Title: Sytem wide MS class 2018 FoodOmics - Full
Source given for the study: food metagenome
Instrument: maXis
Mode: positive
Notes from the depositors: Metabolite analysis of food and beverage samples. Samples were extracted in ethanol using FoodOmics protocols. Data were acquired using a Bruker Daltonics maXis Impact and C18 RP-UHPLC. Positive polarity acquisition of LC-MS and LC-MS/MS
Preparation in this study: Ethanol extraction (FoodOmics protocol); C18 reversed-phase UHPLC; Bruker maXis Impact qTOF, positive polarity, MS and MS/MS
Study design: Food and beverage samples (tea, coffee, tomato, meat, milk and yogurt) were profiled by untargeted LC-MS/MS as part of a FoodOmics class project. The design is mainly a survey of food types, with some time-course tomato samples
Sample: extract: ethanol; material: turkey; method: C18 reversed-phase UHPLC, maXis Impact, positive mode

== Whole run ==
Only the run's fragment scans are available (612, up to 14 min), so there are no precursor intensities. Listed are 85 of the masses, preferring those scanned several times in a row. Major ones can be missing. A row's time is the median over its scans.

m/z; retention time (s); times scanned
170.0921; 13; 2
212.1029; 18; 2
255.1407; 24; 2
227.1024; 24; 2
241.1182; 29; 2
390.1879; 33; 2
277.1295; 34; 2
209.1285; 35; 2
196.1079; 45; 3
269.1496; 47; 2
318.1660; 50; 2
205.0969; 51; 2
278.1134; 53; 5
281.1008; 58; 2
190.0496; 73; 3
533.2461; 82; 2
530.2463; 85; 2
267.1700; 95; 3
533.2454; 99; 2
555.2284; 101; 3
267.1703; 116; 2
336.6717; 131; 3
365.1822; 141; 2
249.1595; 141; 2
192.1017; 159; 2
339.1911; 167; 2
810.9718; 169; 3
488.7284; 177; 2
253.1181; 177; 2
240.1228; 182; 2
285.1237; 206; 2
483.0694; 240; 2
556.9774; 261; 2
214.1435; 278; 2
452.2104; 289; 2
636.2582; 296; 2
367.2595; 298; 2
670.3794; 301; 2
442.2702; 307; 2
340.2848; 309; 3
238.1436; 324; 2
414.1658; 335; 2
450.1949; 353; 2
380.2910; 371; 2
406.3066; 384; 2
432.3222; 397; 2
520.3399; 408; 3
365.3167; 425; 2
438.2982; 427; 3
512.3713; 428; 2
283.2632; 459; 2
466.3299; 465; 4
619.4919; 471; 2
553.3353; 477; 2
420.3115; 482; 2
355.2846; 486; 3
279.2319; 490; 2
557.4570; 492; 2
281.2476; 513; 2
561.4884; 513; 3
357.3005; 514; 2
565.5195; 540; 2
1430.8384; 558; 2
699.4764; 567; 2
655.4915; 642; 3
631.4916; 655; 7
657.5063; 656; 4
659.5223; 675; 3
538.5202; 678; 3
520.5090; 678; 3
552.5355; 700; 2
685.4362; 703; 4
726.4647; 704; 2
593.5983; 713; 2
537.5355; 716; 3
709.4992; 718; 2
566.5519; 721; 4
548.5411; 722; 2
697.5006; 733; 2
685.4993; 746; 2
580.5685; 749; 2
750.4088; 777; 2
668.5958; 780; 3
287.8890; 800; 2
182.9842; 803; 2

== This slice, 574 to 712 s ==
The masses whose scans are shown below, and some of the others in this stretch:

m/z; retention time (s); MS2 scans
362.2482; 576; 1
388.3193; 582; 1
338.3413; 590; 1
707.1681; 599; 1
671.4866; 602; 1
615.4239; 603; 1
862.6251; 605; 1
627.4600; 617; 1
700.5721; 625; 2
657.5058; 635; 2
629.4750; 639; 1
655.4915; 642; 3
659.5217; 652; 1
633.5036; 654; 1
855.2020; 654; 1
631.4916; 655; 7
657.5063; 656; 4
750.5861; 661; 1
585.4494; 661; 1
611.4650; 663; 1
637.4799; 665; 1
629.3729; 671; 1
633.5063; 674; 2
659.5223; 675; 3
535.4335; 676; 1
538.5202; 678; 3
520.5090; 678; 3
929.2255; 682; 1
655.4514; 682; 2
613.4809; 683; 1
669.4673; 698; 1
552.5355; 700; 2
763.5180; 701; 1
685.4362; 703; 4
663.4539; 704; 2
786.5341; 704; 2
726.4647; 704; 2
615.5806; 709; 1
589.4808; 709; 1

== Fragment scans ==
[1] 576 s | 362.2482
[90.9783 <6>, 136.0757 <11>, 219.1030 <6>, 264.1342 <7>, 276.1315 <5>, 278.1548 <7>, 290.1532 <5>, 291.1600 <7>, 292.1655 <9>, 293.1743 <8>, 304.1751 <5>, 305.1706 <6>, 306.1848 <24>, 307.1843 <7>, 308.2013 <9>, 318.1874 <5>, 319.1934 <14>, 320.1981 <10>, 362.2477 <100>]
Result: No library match. Formula candidates: C25H32NO+, score 0.72. If right, neutral C25H31NO, [M+H]+. If C25H32NO+: fragments: 308.2013 C21H26NO+, 306.1848 C21H24NO+, 290.1532 C20H20NO+, 136.0757 C8H10NO+. Mass differences fit C4H8 to 306.1848.

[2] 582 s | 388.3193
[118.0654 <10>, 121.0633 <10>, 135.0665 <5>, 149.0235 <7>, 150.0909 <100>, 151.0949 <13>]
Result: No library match. Formula: undetermined. Low-mass fragments fit 150.0909 C9H12NO+, 118.0654 C8H8N+.

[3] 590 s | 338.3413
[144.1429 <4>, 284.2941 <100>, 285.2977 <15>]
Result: The ion is C22H44NO+.
Peaks: 284.2941 = C18H38NO+ loss of C4H6

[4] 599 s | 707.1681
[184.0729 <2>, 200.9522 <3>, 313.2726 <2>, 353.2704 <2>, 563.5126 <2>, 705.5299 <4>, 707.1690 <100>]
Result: Reads as siloxane background ion. A better scan would help confirm this.

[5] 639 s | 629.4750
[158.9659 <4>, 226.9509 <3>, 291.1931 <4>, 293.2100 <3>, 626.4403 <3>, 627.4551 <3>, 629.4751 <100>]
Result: Tentative composition C37H66NaO6+. A better scan would help confirm this.

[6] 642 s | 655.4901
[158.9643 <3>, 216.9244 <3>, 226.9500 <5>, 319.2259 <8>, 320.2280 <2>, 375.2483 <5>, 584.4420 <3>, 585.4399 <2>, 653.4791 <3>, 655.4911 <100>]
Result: Tentative composition C39H68NaO6+. A better scan would help confirm this.

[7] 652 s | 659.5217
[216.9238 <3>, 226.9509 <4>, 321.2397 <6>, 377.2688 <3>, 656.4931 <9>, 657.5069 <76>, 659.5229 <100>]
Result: The ion is C39H72NaO6+.

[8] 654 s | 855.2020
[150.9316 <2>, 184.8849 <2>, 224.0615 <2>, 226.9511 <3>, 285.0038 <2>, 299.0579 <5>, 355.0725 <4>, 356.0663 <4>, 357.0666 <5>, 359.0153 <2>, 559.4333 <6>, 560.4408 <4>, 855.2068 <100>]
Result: Reads as siloxane background ion. A better scan would help confirm this.

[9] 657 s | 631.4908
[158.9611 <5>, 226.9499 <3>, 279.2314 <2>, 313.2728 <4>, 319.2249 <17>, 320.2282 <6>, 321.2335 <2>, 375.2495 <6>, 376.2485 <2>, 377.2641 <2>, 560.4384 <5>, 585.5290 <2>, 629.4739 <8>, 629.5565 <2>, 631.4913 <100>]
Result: Ion C37H68NaO6+, likely [M+Na]+ of C37H68O6; structure open. Likely class: Glycerolipids.
Peaks: 631.4913 = precursor; 377.2641 = C21H38NaO4+; 375.2495 = C21H36NaO4+; 313.2728 = C19H37O3+; 279.2314 = C18H31O2+

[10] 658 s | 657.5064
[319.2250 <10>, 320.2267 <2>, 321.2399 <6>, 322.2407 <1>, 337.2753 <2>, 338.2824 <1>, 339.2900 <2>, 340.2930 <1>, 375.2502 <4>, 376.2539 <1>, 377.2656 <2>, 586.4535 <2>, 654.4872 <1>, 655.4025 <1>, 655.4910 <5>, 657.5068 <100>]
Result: Ion C39H70NaO6+, likely [M+Na]+ of C39H70O6; structure open.
Peaks: 657.5068 = precursor; 586.4535 = C35H63NaO5+•; 377.2656 = C21H38NaO4+; 375.2502 = C21H36NaO4+; 339.2900 = C21H39O3+; 321.2399 = C18H34NaO3+; 319.2250 = C20H31O3+

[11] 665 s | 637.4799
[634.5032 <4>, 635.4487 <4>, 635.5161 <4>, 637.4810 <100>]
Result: Tentative composition C39H66NaO5+. A better scan would help confirm this.

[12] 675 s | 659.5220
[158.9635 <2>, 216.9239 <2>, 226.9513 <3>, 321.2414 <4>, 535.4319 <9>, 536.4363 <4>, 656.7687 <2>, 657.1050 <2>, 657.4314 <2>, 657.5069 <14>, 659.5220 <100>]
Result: The ion is C39H72NaO6+. A better scan would help confirm this.

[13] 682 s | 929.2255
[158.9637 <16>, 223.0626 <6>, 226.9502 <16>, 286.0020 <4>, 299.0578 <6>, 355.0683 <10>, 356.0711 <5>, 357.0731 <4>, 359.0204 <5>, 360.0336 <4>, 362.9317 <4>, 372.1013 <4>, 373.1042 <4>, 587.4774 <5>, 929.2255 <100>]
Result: Reads as siloxane background ion. A better scan would help confirm this.

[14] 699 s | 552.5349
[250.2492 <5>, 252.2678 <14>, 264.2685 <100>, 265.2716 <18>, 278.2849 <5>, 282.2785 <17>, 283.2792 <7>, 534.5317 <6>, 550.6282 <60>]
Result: Cer 18:1;O2/17:0, C35H69NO3, [M+H]+; ceramide by its class-specific fragments.
Peaks: 282.2785 = C18H36NO+; 264.2685 = C18H34N+; 252.2678 = C17H34N+

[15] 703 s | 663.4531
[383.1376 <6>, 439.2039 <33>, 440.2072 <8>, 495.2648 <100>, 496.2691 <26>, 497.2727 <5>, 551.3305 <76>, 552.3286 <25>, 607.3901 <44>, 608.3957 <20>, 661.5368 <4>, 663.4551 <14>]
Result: [M+H]+ of Tris(2,4-di-tert-butylphenyl)phosphate (C42H63O4P); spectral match. c1cc(C(C)(C)C)cc(C(C)(C)C)c1OP(=O)(Oc1ccc(C(C)(C)C)cc1C(C)(C)C)Oc1ccc(C(C)(C)C)cc1C(C)(C)C.
Peaks: 663.4551 = precursor; 607.3901 = C38H56O4P+ loss of C4H8; 495.2648 = C30H40O4P+ loss of C12H24; 439.2039 = C26H32O4P+

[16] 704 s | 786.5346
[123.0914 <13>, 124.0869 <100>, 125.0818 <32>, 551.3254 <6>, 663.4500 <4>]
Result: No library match. Formula: undetermined. Low-mass fragments fit 125.0818 C5H9N4+, 124.0869 C6H10N3+, 123.0914 C7H11N2+.

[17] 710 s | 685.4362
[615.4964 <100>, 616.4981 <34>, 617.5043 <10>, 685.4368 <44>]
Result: Elutes with scan 15, and together they fit one molecule, C42H63O4P, as [M+H]+ there and [M+Na]+ here. So this ion is probably C42H63NaO4P+.

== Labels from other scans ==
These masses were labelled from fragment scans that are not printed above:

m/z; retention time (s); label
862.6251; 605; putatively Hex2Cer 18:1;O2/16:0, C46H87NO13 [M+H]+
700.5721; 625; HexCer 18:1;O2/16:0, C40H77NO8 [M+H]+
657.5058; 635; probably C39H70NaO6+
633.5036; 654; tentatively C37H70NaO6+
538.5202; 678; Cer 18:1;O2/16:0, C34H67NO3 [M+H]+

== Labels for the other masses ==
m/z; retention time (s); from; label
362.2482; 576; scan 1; unassigned
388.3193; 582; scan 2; unassigned
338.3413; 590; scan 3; C22H44NO+
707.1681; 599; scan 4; probably a siloxane background ion
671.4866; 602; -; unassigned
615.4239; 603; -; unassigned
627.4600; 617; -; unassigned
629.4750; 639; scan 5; tentatively C37H66NaO6+
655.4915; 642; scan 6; tentatively C39H68NaO6+
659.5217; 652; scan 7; probably C39H72NaO6+
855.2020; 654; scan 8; probably a siloxane background ion
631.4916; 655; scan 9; probably C37H68O6 [M+Na]+
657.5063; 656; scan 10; probably C39H70O6 [M+Na]+
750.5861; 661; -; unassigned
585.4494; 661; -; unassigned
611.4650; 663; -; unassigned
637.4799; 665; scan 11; tentatively C39H66NaO5+
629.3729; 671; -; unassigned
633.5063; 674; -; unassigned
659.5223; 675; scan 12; probably C39H72NaO6+
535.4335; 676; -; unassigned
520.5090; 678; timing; probably [M+H-H2O]+ of the molecule that gives 538.5202 (Cer 18:1;O2/16:0)
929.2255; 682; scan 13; probably a siloxane background ion
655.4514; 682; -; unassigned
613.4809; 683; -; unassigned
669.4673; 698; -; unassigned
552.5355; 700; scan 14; Cer 18:1;O2/17:0, C35H69NO3 [M+H]+
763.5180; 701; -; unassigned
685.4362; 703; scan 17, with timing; probably [M+Na]+ of the molecule that gives 663.4539 (putatively Tris(2,4-di-tert-butylphenyl)phosphate), usually a lab contaminant
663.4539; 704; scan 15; putatively Tris(2,4-di-tert-butylphenyl)phosphate, C42H63O4P [M+H]+, usually a lab contaminant
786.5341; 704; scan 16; unassigned
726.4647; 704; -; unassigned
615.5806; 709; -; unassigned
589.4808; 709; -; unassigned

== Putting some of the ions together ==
- At 678 s, 2 masses probably come from one molecule, Cer 18:1;O2/16:0 (C34H67NO3): 538.5202 [M+H]+ and 520.5090 [M+H-H2O]+.
- At 704 s, 2 masses probably come from one molecule, putatively Tris(2,4-di-tert-butylphenyl)phosphate (C42H63O4P), usually a lab contaminant: 663.4539 [M+H]+ and 685.4362 [M+Na]+.